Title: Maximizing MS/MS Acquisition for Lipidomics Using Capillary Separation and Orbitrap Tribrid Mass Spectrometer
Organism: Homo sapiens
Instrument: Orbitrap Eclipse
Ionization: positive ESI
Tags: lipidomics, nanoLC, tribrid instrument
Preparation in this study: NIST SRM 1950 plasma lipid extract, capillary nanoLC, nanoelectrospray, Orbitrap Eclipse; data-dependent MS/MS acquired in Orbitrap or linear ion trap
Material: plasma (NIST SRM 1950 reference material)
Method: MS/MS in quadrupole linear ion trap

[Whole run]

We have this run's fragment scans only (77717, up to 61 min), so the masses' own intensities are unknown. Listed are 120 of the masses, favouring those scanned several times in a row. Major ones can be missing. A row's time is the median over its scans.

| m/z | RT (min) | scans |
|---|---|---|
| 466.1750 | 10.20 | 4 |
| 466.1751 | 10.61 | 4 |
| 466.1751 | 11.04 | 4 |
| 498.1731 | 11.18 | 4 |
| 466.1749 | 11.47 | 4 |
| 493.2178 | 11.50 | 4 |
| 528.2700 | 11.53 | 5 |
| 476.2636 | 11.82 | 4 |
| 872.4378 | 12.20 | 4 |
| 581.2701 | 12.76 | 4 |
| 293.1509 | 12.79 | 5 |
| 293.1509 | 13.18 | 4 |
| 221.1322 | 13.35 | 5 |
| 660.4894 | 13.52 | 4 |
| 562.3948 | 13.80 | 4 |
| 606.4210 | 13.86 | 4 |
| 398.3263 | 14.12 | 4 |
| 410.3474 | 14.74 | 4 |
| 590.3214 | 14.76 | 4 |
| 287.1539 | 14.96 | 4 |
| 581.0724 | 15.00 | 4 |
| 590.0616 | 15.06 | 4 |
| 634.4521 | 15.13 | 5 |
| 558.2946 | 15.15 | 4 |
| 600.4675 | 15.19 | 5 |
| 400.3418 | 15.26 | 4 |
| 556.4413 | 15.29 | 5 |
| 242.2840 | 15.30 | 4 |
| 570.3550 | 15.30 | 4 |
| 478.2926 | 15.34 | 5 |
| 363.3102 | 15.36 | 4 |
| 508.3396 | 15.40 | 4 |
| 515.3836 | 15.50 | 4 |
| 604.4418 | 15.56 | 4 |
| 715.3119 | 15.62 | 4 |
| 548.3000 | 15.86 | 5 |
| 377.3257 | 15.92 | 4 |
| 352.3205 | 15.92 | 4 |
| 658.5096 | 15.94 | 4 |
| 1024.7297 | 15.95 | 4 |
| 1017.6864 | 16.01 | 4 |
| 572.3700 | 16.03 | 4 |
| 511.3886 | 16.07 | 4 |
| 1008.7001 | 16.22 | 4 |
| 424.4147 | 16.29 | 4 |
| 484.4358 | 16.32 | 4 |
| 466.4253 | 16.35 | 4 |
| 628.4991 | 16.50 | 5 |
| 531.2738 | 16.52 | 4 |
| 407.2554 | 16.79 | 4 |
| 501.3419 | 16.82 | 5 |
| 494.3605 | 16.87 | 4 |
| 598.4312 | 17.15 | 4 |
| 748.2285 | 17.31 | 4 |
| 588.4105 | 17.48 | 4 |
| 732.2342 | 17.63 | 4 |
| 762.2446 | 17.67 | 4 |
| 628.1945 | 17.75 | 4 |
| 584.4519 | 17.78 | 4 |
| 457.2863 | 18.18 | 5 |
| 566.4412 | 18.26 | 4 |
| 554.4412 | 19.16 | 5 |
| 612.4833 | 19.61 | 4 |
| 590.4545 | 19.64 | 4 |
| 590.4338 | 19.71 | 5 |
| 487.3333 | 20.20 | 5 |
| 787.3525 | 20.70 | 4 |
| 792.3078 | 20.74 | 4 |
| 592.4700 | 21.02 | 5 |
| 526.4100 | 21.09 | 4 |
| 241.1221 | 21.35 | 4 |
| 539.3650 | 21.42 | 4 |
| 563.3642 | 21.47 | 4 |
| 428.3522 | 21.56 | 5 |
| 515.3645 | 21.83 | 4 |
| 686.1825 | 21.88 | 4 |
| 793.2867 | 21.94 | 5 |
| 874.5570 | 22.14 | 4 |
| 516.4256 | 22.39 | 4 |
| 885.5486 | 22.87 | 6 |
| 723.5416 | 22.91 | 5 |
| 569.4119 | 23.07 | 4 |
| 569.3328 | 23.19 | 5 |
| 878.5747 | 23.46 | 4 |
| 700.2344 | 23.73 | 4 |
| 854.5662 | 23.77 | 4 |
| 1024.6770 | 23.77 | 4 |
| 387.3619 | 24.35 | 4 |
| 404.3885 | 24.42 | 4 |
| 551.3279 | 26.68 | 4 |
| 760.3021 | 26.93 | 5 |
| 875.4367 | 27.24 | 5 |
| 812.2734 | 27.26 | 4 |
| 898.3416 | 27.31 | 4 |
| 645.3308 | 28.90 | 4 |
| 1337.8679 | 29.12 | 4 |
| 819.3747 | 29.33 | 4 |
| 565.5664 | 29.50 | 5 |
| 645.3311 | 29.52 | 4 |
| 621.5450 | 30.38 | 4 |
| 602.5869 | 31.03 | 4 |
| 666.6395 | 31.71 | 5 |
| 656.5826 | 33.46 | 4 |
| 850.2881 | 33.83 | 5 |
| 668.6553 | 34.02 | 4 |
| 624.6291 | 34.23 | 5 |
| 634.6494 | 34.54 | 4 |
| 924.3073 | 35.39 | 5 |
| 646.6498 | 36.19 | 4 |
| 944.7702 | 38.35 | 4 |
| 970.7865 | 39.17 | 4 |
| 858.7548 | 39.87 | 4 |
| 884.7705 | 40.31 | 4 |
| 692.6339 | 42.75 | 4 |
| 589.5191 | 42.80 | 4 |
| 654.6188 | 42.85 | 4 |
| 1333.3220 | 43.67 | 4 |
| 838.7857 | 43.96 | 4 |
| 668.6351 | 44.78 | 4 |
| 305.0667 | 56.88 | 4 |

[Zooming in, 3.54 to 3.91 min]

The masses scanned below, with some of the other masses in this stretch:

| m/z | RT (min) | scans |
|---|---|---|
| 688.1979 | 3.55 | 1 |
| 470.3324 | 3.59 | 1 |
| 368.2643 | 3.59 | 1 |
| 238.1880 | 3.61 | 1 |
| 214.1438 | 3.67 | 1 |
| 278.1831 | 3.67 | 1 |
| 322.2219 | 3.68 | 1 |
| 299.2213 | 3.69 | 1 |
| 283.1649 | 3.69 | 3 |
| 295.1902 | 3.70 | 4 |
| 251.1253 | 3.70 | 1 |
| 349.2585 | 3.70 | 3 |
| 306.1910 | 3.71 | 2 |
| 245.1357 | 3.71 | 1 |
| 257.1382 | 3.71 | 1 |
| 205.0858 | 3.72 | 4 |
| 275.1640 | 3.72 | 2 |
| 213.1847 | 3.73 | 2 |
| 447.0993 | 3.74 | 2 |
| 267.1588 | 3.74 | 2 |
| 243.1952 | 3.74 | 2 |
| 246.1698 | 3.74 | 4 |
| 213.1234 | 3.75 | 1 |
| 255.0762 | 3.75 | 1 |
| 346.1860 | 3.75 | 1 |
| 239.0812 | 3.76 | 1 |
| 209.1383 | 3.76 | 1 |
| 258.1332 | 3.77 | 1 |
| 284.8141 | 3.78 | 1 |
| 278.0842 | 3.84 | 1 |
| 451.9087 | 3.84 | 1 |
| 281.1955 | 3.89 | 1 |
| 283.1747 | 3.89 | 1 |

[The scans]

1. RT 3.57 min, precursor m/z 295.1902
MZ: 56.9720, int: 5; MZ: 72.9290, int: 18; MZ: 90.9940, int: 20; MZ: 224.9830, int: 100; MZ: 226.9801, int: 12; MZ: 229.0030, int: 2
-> Reads as siloxane background ion. This scan alone may not settle the call.

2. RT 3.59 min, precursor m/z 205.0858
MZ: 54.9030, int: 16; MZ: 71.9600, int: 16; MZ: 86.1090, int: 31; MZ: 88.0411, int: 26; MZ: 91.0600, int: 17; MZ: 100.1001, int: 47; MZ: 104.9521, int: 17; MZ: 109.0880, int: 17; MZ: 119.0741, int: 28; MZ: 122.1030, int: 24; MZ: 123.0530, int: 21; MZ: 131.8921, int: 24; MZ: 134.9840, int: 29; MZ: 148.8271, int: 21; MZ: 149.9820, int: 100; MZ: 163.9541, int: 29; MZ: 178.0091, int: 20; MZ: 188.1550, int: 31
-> Tentative composition C12H13O3+. This scan alone may not settle the call. Much of the strong signal is not assigned to this ion.

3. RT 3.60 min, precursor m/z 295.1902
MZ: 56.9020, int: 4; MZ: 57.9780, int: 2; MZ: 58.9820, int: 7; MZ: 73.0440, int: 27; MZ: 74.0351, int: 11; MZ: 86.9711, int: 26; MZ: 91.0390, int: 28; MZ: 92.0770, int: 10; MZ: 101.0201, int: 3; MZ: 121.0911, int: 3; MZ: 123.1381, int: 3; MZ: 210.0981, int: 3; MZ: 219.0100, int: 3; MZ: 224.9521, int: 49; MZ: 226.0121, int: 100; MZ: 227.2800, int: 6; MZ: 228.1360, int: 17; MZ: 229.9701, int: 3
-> Tentative composition C17H27O4+. Much of the strong signal is not assigned to this ion.

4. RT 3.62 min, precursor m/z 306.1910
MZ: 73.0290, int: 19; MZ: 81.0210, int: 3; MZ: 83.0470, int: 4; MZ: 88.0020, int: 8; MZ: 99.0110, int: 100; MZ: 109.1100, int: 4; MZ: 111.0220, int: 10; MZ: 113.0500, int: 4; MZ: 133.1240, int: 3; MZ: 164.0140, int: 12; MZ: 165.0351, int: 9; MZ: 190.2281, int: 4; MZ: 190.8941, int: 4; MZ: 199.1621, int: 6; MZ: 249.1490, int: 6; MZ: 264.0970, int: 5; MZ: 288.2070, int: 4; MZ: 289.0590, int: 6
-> Tentative composition C14H28NO6+. This scan alone may not settle the call. Much of the strong signal is not assigned to this ion.

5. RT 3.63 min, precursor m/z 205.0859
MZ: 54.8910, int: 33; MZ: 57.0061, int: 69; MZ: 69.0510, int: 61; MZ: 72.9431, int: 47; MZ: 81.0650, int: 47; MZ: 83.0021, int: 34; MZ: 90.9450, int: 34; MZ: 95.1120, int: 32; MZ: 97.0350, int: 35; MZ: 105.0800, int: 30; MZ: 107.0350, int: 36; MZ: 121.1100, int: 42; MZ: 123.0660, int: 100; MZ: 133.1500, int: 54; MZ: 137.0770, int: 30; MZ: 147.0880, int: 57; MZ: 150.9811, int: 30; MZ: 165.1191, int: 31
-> No confident match or formula.

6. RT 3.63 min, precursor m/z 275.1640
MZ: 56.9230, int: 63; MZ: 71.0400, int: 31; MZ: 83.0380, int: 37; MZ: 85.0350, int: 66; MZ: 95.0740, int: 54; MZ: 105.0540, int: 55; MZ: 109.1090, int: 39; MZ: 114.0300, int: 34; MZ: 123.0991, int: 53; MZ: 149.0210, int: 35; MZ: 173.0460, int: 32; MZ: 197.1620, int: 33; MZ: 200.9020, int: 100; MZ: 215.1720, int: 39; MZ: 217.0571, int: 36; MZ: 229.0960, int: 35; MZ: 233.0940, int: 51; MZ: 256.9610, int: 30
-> Tentative composition C17H23O3+.

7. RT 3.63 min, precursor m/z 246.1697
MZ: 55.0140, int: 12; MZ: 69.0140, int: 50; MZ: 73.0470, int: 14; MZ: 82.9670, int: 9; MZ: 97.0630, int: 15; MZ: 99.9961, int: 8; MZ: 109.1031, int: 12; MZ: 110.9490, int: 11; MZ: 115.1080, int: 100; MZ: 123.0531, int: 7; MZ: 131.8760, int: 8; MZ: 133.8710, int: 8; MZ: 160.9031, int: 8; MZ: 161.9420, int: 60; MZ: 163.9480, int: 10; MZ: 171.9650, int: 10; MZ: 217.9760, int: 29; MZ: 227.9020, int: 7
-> Tentative composition C12H24NO4+. Much of the strong signal is not assigned to this ion.

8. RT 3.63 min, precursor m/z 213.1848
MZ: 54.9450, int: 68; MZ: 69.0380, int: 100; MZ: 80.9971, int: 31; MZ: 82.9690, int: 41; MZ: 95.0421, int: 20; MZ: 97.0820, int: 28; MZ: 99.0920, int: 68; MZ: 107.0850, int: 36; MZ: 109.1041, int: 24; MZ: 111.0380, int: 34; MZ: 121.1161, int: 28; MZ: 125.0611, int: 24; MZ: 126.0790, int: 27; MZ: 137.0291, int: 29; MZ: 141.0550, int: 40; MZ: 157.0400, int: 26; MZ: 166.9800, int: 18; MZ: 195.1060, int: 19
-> Tentative composition C13H25O2+. Much of the strong signal is not assigned to this ion.

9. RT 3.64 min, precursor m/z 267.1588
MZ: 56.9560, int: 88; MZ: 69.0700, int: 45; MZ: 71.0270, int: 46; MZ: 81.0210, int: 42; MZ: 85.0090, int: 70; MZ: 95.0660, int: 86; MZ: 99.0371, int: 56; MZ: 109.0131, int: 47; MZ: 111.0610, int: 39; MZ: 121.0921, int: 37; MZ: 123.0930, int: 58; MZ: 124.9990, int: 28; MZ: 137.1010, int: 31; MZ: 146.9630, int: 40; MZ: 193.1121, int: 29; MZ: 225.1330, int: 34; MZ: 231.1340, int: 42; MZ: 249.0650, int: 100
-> Tentative composition C15H23O4+. This scan alone may not settle the call. Much of the strong signal is not assigned to this ion.

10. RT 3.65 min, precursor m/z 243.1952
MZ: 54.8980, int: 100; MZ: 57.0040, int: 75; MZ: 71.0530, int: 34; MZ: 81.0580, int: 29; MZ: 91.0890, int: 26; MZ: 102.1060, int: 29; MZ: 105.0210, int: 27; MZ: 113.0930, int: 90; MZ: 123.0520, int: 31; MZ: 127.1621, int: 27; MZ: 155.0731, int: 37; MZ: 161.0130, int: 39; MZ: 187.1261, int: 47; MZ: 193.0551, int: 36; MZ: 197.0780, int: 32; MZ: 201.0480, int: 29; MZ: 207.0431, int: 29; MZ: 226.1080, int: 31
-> Tentative composition C14H27O3+. Another ion of the same compound would help confirm this. Much of the strong signal is not assigned to this ion.

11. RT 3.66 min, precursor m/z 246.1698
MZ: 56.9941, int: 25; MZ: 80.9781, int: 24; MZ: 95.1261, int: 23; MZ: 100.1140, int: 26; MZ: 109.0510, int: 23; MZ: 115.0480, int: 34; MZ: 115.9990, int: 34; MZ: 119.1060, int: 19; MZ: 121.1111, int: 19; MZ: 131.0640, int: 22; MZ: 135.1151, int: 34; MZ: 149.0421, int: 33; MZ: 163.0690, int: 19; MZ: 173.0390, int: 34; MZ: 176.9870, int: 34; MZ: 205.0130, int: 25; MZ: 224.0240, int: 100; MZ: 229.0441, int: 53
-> Tentative composition C12H24NO4+. Much of the strong signal is not assigned to this ion.

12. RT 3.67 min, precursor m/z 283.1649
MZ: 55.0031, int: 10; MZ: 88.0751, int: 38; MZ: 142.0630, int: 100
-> Tentative composition C14H23N2O4+. This scan alone may not settle the call.

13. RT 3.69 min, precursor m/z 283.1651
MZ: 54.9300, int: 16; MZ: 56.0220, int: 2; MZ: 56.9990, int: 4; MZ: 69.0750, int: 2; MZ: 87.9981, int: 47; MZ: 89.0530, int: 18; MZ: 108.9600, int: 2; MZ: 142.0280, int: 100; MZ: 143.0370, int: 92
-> Tentative composition C14H23N2O4+. This scan alone may not settle the call.
Chance of each structure for C7H11NO2 [2M+H]+: 1-morpholin-4-ylprop-2-en-1-one, C=CC(=O)N1CCOCC1, p=0.24; not listed, p=0.76

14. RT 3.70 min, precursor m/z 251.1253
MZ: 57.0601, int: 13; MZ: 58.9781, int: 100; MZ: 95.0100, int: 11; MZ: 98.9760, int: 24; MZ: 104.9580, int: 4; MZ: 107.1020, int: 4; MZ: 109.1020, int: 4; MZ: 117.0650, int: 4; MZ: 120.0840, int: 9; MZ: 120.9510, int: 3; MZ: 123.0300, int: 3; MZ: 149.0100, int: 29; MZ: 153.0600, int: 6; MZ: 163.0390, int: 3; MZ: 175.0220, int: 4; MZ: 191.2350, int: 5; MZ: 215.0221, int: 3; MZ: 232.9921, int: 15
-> Tentative composition C12H20NaO4+. Another ion of the same compound would help confirm this. Much of the strong signal is not assigned to this ion.

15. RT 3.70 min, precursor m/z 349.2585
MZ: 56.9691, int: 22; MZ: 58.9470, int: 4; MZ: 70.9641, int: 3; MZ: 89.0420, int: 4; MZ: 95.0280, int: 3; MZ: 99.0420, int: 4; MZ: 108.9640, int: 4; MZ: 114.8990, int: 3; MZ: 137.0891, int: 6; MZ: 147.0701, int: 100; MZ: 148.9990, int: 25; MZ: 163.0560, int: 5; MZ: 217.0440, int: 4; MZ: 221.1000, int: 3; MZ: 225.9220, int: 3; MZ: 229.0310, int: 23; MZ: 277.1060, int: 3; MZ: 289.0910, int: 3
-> Tentative composition C18H37O6+. This scan alone may not settle the call. Much of the strong signal is not assigned to this ion.

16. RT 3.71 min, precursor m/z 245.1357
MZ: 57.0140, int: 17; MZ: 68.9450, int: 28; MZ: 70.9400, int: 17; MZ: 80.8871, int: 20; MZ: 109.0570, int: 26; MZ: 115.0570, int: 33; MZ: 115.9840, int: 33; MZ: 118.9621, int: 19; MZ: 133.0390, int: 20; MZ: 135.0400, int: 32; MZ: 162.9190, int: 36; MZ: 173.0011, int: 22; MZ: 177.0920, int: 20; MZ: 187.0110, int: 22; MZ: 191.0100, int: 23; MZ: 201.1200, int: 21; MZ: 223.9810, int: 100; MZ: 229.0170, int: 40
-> Unknown.

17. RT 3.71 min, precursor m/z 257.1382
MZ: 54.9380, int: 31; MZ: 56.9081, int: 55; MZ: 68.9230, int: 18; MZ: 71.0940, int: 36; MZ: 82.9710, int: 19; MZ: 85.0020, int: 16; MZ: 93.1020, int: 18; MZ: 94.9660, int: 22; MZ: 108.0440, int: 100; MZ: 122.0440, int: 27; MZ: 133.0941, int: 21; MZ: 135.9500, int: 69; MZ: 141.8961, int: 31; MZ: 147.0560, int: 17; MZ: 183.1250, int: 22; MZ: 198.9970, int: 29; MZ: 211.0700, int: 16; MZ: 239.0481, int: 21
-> No annotation.

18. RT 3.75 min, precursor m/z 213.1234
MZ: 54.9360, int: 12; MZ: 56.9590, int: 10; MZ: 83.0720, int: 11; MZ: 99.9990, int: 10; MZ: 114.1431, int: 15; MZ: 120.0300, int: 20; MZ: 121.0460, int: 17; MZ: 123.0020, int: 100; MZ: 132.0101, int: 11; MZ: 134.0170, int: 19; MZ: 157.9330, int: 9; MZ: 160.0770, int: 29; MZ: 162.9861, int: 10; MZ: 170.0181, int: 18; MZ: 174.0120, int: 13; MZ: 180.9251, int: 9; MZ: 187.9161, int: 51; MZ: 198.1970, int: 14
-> Tentative composition C10H17N2O3+. Much of the strong signal is not assigned to this ion.

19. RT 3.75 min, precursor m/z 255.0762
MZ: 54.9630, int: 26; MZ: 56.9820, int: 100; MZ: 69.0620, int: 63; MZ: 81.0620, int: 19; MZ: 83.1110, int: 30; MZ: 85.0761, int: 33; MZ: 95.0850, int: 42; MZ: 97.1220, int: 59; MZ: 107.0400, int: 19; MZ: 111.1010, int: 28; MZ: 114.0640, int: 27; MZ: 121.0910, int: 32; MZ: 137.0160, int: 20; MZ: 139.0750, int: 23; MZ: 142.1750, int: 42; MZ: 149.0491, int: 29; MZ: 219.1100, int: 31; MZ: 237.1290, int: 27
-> No confident match or formula.

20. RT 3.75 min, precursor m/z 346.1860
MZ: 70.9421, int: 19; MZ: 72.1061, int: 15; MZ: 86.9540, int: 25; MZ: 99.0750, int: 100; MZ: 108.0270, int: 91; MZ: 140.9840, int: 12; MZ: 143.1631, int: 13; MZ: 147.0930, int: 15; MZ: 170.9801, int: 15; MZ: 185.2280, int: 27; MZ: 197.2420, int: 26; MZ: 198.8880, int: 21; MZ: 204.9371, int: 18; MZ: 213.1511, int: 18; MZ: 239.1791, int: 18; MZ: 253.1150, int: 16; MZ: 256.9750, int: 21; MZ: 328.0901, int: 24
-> No annotation.

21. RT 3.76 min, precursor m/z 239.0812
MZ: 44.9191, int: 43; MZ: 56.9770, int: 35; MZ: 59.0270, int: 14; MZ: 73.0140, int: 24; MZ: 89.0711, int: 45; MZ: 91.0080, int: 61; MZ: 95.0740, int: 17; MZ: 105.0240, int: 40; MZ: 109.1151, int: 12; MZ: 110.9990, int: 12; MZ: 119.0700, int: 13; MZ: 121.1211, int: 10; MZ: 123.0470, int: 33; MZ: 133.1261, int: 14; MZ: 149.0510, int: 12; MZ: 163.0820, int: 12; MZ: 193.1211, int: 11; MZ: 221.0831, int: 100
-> No confident match or formula.

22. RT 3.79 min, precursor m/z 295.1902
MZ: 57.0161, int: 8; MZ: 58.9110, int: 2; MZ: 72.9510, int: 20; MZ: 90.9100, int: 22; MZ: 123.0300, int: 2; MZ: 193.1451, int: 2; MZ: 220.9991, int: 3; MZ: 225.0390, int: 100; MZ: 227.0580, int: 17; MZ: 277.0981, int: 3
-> Reads as siloxane background ion. This scan alone may not settle the call.

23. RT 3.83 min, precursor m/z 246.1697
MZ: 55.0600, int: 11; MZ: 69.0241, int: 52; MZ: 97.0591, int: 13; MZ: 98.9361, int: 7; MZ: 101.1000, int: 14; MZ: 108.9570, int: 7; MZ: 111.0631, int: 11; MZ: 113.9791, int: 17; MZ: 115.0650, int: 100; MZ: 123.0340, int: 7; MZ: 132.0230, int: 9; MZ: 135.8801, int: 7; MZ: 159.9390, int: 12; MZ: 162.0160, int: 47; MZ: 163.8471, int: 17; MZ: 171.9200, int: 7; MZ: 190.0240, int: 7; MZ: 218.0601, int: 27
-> Tentative composition C12H24NO4+. Much of the strong signal is not assigned to this ion.

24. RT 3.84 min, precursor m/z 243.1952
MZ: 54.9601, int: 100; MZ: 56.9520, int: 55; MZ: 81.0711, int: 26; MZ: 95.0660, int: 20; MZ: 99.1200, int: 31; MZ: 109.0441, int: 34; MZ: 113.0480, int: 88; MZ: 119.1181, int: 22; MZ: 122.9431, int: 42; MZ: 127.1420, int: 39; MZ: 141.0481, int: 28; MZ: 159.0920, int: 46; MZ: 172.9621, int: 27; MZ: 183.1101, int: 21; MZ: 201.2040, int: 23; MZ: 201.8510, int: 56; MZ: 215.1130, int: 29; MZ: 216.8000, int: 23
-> Tentative composition C14H27O3+. Another ion of the same compound would help confirm this. Much of the strong signal is not assigned to this ion.

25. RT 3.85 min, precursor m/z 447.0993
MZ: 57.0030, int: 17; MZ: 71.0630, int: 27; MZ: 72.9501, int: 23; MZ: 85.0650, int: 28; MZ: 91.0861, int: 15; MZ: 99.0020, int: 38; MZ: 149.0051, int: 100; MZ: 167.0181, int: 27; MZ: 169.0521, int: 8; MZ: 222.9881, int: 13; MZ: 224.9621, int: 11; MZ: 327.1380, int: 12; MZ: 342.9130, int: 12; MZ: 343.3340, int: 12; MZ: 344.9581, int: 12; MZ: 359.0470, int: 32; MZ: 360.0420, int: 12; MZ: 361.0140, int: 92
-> Unassigned.

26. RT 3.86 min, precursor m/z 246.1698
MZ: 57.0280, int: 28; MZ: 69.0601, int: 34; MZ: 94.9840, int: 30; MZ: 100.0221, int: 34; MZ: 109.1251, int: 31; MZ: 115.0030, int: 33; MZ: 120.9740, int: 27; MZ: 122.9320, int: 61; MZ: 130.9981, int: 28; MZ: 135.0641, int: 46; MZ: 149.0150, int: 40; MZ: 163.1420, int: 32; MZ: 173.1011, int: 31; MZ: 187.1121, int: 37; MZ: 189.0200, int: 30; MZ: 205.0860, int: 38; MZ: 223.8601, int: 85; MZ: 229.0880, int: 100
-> Fragments: 135.0641 C5H11O4+, 115.0030 C4H3O4+. Tentative composition C12H24NO4+. Much of the strong signal is not assigned to this ion.

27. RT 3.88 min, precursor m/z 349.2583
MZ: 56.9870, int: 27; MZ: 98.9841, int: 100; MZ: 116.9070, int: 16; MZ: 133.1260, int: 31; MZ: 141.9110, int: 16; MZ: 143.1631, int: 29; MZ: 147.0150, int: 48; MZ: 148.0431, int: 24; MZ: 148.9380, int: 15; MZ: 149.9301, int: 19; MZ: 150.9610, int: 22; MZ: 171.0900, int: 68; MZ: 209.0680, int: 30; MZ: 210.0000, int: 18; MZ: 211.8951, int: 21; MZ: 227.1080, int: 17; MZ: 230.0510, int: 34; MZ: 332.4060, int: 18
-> Tentative composition C18H37O6+. This scan alone may not settle the call. Much of the strong signal is not assigned to this ion.

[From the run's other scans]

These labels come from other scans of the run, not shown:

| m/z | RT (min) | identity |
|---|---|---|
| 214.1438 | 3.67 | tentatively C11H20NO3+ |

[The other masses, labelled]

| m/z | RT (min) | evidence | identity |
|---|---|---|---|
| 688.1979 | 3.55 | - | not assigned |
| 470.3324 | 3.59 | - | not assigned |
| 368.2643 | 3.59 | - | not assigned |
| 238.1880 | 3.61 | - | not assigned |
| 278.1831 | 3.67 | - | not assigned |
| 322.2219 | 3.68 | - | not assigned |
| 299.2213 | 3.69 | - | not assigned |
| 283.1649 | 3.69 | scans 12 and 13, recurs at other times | tentatively C14H23N2O4+ (perhaps background, or a peak's tail) |
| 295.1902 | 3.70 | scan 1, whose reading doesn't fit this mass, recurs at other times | not assigned (perhaps background, or a peak's tail) |
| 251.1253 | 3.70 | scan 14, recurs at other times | tentatively C12H20NaO4+ (the spectrum may be mixed) (perhaps background, or a peak's tail) |
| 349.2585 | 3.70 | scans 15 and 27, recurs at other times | tentatively C18H37O6+ (the spectrum may be mixed) (perhaps background, or a peak's tail) |
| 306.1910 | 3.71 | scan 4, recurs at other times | tentatively C14H28NO6+ (the spectrum may be mixed) (perhaps background, or a peak's tail) |
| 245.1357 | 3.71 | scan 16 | not assigned |
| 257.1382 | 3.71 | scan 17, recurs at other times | not assigned (perhaps background, or a peak's tail) |
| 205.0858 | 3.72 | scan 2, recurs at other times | tentatively C12H13O3+ (the spectrum may be mixed) (perhaps background, or a peak's tail) |
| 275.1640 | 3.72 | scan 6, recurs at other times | tentatively C17H23O3+ (perhaps background, or a peak's tail) |
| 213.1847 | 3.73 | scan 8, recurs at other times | tentatively C13H25O2+ (the spectrum may be mixed) (perhaps background, or a peak's tail) |
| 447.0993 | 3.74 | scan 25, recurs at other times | not assigned (perhaps background, or a peak's tail) |
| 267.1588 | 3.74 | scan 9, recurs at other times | tentatively C15H23O4+ (the spectrum may be mixed) (perhaps background, or a peak's tail) |
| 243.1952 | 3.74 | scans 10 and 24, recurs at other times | tentatively C14H27O3+ (the spectrum may be mixed) (perhaps background, or a peak's tail) |
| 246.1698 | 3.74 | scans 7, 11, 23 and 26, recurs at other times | tentatively C12H24NO4+ (the spectrum may be mixed) (perhaps background, or a peak's tail) |
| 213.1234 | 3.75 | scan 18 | tentatively C10H17N2O3+ (the spectrum may be mixed) |
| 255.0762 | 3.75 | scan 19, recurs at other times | not assigned (perhaps background, or a peak's tail) |
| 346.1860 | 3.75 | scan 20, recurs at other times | not assigned (perhaps background, or a peak's tail) |
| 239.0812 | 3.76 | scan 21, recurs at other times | not assigned (perhaps background, or a peak's tail) |
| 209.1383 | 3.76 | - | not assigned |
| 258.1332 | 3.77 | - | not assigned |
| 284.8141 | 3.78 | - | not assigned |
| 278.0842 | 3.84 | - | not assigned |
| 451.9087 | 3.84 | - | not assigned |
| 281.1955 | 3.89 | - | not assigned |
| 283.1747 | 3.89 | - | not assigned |